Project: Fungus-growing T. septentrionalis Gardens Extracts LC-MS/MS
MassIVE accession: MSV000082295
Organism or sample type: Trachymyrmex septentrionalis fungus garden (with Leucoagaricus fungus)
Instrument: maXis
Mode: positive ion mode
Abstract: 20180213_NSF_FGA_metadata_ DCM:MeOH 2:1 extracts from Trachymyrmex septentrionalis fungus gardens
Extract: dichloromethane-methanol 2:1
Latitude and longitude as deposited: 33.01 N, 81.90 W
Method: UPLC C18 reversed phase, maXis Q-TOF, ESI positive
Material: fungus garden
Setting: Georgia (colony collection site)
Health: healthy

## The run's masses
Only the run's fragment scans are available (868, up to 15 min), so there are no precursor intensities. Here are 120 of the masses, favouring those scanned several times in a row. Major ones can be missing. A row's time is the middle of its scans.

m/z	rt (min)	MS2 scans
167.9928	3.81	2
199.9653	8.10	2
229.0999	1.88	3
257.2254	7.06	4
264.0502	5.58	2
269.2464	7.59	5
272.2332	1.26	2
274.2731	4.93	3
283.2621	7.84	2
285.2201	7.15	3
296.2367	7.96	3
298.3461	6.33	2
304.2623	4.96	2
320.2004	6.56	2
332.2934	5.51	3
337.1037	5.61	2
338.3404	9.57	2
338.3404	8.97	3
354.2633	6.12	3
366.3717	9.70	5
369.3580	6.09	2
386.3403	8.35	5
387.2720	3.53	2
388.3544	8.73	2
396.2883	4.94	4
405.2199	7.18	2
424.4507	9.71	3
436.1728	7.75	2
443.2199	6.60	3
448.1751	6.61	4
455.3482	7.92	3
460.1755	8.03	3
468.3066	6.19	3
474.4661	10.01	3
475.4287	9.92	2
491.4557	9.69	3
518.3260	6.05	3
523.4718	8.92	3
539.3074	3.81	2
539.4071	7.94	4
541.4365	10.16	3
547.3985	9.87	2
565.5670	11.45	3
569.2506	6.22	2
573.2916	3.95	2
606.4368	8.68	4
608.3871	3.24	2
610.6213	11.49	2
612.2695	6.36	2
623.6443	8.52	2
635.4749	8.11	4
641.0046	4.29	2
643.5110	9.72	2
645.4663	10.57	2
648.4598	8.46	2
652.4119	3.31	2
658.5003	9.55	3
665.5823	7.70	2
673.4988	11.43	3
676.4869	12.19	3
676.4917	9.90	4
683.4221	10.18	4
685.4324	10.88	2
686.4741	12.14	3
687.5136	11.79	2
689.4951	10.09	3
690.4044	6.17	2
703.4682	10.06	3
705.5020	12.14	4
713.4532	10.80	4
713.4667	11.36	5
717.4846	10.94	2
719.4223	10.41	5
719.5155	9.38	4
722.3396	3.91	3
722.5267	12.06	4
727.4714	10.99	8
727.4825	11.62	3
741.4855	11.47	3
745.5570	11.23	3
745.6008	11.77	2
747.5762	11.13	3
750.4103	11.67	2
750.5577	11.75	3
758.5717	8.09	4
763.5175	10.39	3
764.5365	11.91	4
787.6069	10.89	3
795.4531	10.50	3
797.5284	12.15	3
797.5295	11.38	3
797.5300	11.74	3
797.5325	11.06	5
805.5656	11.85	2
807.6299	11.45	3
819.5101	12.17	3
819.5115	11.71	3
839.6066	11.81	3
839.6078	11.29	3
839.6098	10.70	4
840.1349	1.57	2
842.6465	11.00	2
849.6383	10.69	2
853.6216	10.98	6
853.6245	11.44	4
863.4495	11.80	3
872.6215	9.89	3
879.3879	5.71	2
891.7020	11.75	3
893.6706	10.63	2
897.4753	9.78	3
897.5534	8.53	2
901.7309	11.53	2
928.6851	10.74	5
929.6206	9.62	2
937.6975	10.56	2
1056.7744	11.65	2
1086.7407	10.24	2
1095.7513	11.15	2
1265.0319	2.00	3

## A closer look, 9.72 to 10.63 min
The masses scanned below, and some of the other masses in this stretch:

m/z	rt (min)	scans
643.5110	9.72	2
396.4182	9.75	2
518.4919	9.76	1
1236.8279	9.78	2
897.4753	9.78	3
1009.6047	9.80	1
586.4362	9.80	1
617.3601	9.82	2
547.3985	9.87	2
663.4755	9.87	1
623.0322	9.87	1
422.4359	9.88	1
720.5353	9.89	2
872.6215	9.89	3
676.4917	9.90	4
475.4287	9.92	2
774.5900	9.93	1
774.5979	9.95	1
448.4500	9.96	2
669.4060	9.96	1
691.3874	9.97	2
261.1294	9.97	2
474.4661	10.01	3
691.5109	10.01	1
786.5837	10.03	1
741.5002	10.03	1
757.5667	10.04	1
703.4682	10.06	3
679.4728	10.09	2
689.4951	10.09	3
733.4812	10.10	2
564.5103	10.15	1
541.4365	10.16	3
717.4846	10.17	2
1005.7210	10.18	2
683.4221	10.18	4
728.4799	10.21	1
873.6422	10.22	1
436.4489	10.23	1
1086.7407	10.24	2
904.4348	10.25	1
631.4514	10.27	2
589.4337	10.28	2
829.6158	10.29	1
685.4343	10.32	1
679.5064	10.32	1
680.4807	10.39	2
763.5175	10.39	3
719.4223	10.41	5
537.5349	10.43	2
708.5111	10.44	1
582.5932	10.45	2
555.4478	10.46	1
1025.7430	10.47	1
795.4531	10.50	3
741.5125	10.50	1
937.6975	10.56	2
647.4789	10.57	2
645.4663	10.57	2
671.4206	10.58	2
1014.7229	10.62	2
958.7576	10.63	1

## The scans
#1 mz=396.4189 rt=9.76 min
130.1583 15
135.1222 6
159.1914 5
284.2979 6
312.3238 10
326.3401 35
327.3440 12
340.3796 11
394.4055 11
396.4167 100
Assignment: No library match. Formula: undetermined. By mass alone: 130.1583 C8H20N+.

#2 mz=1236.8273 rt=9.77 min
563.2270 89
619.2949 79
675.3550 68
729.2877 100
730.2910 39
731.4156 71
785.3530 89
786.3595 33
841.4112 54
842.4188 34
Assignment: Fragments: 842.4188 C36H57N11NaO11+, 841.4112 C38H58N8NaO12+, 786.3595 C35H53N7NaO12+, 785.3530 C33H50N10NaO11+. Ion formula probably C63H111N11NaO12+. Class: Peptidomimetics.
Ranked candidates for C63H111N11O12 [M+Na]+: Voclosporin, C=CC=CCC(C)C(O)C1C(=O)NC(CC)C(=O)N(C)CC(=O)N(C)C(CC(C)C)C(=O)NC(C(C)C)C(=O)N(C)C(CC(C)C)C(=O)NC(C)C(=O)NC(C)C(=O)N(C)C(CC(C)C)C(=O)N(C)C(CC(C)C)C(=O)N(C)C(C(C)C)C(=O)N1C (14%); CC=C=CCC(C)C(O)C1C(=O)NC(CC)C(=O)N(C)CC(=O)N(C)C(CC(C)C)C(=O)NC(C(C)C)C(=O)N(C)C(CC(C)C)C(=O)NC(C)C(=O)NC(C)C(=O)N(C)C(CC(C)C)C(=O)N(C)C(CC(C)C)C(=O)N(C)C(C(C)C)C(=O)N1C (3%); other (83%)

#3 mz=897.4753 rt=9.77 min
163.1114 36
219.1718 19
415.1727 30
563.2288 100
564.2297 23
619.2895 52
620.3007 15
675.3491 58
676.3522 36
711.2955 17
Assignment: Assigned product ions: 675.3491 C40H51O9+, 563.2288 C32H35O9+. Ion formula probably C53H69O12+.
Ranked candidates for C53H68O12 [M+H]+: CC(C)(C)c1cc(CCC(=O)OCC(COC(=O)CCc2ccc(O)cc2)(COC(=O)CCc2ccc(O)cc2)COC(=O)CCc2cc(C(C)(C)C)c(O)c(C(C)(C)C)c2)ccc1O (in silico) (14%); other (86%)

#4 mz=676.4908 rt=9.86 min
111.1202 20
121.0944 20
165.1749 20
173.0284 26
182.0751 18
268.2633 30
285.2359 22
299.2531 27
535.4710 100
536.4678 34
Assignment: Peaks explained: 536.4678 C33H62NO4+, 535.4710 C34H63O4+, 268.2633 C17H34NO+. [M+H]+ of PE 31:1, C36H70NO8P (rule-based lipid annotation). Only the total of carbons and double bonds is known.

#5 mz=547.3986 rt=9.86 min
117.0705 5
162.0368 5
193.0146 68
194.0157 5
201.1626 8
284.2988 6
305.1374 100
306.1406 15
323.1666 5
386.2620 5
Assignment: Ion C33H55O6+, likely [M+H]+ of C33H54O6; structure open. Class: Benzene and substituted derivatives.
Ranked candidates for C33H54O6 [M+H]+: trioctyl benzene-1,2,4-tricarboxylate, CCCCCCCCOC(=O)c1ccc(C(=O)OCCCCCCCC)c(C(=O)OCCCCCCCC)c1 (18%); Tris(2-ethylhexyl)trimellitate, CCCCC(CC)COC(=O)c1ccc(C(=O)OCC(CC)CCCC)c(C(=O)OCC(CC)CCCC)c1 (14%); tris(6-methylheptyl) benzene-1,2,4-tricarboxylate, CC(C)CCCCCOC(=O)c1ccc(C(=O)OCCCCCC(C)C)c(C(=O)OCCCCCC(C)C)c1 (5%); other (63%)

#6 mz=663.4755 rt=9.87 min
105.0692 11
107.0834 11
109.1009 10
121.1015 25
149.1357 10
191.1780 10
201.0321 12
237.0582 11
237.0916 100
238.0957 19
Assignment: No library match. Formula: undetermined. By mass alone: 121.1015 C9H13+, 109.1009 C8H13+.

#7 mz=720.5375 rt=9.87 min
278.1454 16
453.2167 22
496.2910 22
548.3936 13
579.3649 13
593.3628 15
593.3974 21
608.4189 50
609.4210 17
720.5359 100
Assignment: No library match. Formula: undetermined.

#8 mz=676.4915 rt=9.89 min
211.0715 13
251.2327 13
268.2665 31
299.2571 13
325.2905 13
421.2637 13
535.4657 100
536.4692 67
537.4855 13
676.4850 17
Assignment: Assigned ions: 537.4855 C34H65O4+, 536.4692 C33H62NO4+, 299.2571 C18H35O3+. Ion C36H71NO8P+, likely [M+H]+ of C36H70NO8P; structure open. Class: Glycerophospholipids.

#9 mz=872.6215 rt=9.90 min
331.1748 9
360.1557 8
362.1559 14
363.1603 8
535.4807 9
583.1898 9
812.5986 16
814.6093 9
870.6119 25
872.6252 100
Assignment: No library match. Formula: undetermined. Mass differences fit C2H4O2 to 812.5986.

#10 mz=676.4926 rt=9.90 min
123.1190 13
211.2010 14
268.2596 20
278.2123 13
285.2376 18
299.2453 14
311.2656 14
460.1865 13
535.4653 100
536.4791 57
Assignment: Likely the lipid PE 31:1 (C36H70NO8P, [M+H]+).

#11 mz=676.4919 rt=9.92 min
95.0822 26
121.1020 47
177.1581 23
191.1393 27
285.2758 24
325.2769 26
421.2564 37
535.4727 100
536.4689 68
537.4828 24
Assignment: Fragments: 536.4689 C33H62NO4+, 535.4727 C34H63O4+, 121.1020 C9H13+. Likely the lipid PE 31:1 (C36H70NO8P, [M+H]+).

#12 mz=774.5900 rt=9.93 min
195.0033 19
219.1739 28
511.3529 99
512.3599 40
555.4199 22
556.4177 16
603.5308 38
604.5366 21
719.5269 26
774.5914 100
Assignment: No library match. Formula: undetermined.

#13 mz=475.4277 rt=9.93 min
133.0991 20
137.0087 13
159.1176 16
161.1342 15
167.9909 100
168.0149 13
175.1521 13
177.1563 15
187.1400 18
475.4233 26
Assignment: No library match. Formula: undetermined. By mass alone: 159.1176 C12H15+.

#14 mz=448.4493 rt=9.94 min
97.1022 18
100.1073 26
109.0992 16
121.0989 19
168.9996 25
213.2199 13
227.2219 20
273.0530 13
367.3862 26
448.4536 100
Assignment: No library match. Formula: undetermined. By mass alone: 97.1022 C7H13+.

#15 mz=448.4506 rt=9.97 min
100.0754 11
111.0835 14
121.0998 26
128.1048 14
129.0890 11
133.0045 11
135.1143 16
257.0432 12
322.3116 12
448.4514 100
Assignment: Fragment formulas: 322.3116 C21H40NO+, 100.0754 C5H10NO+. Ion formula probably C30H58NO+.

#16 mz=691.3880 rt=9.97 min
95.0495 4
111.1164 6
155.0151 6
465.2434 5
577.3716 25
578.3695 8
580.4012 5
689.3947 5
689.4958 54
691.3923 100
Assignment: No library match. Formula: undetermined. By mass alone: 111.1164 C8H15+.

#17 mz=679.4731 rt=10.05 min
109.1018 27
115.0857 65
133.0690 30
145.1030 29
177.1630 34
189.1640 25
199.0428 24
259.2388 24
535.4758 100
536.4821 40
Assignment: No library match. Formula: undetermined. By mass alone: 115.0857 C5H11N2O+, 109.1018 C8H13+.

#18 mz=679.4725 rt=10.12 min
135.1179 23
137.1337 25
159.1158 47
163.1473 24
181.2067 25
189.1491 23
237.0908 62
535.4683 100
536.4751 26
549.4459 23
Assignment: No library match. Formula: undetermined. By mass alone: 137.1337 C10H17+, 135.1179 C10H15+.

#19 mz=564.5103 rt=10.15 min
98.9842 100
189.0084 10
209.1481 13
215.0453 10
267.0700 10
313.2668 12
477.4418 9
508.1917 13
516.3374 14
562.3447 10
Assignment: Assigned product ions: 477.4418 C28H62O3P+, 98.9842 H4O4P+. Ion formula probably C32H71NO4P+.
Ranked candidates for C32H67O4P [M+NH4]+: Dihexadecyl hydrogen phosphate, CCCCCCCCCCCCCCCCOP(=O)(O)OCCCCCCCCCCCCCCCC (32%); other (68%)

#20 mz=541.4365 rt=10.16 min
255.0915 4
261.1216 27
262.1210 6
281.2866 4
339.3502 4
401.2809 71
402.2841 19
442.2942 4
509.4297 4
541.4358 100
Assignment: Ion formula probably C30H63NaO4P+. Another ion of the same compound would help confirm this.

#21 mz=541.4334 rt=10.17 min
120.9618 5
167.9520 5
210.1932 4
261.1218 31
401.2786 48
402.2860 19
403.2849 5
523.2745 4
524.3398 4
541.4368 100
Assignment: Ion formula probably C30H63NaO4P+. Another ion of the same compound would help confirm this.

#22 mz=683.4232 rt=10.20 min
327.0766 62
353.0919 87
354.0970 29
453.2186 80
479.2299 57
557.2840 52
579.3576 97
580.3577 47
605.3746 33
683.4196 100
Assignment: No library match. Formula: undetermined. Mass differences fit C6H6 to 605.3746.

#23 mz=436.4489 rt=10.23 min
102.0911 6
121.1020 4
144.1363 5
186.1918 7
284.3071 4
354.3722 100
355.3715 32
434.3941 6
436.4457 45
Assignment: Assigned ions: 354.3722 C23H48NO+, 121.1020 C9H13+, 102.0911 C5H12NO+. The ion is C29H58NO+.
Ranked candidates for C29H57NO [M+H]+: N-cyclohexyl-N-methyldocosanamide, CCCCCCCCCCCCCCCCCCCCCC(=O)N(C)C1CCCCC1 (10%); CCCCCCCCCCCCCCCCCCCCCCC(=O)NC1CCCCC1 (in silico) (8%); other (82%)

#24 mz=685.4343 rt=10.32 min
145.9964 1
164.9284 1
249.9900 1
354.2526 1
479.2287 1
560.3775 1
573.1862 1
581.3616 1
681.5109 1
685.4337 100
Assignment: The ion is C42H63NaO4P+. Another ion of the same compound would help confirm this.

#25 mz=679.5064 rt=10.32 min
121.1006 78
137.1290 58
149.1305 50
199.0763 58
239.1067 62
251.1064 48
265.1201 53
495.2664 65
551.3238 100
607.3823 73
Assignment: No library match. Formula: undetermined.

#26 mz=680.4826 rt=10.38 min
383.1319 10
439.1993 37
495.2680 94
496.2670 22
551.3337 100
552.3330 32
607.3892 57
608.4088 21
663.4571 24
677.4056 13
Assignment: Ion formula probably C42H67NO4P+. Class: Organic phosphoric acids and derivatives. A better scan would help confirm this.

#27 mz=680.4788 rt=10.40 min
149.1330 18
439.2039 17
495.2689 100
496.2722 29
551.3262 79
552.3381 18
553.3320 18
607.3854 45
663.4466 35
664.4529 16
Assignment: Fragment formulas: 551.3262 C34H48O4P+, 495.2689 C30H40O4P+. [M+NH4]+ of C42H63O4P, probably Tris(2,4-di-tert-butylphenyl)phosphate, CC(C)(C)c1ccc(OP(=O)(Oc2ccc(C(C)(C)C)cc2C(C)(C)C)Oc2ccc(C(C)(C)C)cc2C(C)(C)C)c(C(C)(C)C)c1. Class: Organic phosphoric acids and derivatives.
Ranked candidates for C42H63O4P [M+NH4]+: Tris(2,4-di-tert-butylphenyl)phosphate, CC(C)(C)c1ccc(OP(=O)(Oc2ccc(C(C)(C)C)cc2C(C)(C)C)Oc2ccc(C(C)(C)C)cc2C(C)(C)C)c(C(C)(C)C)c1 (79%); other (21%)

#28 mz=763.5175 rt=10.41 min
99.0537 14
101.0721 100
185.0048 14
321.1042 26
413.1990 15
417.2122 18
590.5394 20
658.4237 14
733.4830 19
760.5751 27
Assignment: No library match. Formula: undetermined. By mass alone: 101.0721 C4H9N2O+.

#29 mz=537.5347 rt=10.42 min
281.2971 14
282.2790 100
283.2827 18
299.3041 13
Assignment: Fragment formulas: 282.2790 C18H36NO+, 281.2971 C18H37N2+. [M+H]+ of C34H68N2O2; a weak lead is N-[2-(hexadecanoylamino)ethyl]hexadecanamide, CCCCCCCCCCCCCCCC(=O)NCCNC(=O)CCCCCCCCCCCCCCC or something close to it. Class: Fatty Acyls.

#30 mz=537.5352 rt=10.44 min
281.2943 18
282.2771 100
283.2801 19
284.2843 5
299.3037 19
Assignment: The ion is C34H69N2O2+. A better scan would help confirm this.

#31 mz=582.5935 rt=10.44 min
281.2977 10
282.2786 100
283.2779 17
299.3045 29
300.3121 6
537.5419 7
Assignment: Peaks explained: 299.3045 C18H39N2O+, 282.2786 C18H36NO+. [M+NH4]+ of C36H72N2O2; a weak lead is N-[2-(hexadecanoylamino)ethyl]octadecanamide, CCCCCCCCCCCCCCCCCC(=O)NCCNC(=O)CCCCCCCCCCCCCCC or something close to it.

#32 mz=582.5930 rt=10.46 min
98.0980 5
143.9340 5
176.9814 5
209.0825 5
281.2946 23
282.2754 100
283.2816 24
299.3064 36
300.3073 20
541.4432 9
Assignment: Ion formula probably C36H76N3O2+. A better scan would help confirm this. Some main peaks are unassigned, so the spectrum may be mixed.

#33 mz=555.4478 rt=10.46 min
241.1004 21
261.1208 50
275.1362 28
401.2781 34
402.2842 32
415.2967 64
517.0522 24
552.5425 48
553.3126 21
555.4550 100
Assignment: Ion formula probably C31H65NaO4P+. A better scan would help confirm this.

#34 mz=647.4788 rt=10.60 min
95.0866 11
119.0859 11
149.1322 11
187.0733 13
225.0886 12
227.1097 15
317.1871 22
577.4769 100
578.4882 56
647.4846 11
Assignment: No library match. Formula: undetermined. By mass alone: 149.1322 C11H17+, 119.0859 C9H11+, 95.0866 C7H11+.

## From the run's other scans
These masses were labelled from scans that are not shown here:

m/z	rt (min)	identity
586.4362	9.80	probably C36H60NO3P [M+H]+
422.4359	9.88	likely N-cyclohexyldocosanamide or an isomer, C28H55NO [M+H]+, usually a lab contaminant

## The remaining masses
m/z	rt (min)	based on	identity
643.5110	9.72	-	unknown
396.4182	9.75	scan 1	unknown
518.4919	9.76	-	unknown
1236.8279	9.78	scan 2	tentatively C63H111N11NaO12+
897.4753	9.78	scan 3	tentatively C53H69O12+
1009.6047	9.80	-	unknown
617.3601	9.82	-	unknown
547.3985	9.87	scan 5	probably C33H54O6 [M+H]+
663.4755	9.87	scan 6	unknown
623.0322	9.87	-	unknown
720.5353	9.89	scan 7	unknown
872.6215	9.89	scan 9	unknown
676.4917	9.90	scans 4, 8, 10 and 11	PE 31:1, C36H70NO8P [M+H]+
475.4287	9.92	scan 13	unknown
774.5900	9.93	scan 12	unknown
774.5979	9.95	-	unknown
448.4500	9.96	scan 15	tentatively C30H58NO+
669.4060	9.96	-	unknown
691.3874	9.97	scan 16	unknown
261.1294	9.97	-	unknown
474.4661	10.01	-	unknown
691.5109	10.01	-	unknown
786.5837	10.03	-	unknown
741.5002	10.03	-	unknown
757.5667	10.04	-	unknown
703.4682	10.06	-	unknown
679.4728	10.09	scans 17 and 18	unknown
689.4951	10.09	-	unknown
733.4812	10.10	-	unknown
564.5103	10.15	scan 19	tentatively C32H71NO4P+
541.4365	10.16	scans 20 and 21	tentatively C30H63NaO4P+
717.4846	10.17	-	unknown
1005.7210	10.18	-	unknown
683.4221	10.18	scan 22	unknown
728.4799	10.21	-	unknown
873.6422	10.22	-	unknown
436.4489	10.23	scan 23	C29H58NO+
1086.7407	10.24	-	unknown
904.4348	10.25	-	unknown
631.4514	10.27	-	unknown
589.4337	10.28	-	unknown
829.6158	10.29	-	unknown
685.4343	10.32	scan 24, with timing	probably [M+Na]+ of the molecule that gives 680.4807 (likely Tris(2,4-di-tert-butylphenyl)phosphate), usually a lab contaminant
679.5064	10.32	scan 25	unknown
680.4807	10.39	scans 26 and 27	likely Tris(2,4-di-tert-butylphenyl)phosphate, C42H63O4P [M+NH4]+, usually a lab contaminant
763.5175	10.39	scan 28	unknown
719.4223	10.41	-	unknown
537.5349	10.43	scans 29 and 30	tentatively N-[2-(hexadecanoylamino)ethyl]hexadecanamide or an isomer, C34H68N2O2 [M+H]+, usually a lab contaminant
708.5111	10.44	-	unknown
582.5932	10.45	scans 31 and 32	tentatively N-[2-(hexadecanoylamino)ethyl]octadecanamide or an isomer, C36H72N2O2 [M+NH4]+, usually a lab contaminant
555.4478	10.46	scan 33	tentatively C31H65NaO4P+
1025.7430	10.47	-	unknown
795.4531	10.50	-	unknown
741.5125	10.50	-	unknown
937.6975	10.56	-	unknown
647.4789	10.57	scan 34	unknown
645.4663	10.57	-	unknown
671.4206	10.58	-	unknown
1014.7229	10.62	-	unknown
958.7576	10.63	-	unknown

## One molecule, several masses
- At 10.39 min, 2 masses probably come from one molecule, likely Tris(2,4-di-tert-butylphenyl)phosphate (C42H63O4P), usually a lab contaminant: 680.4807 [M+NH4]+ and 685.4343 [M+Na]+.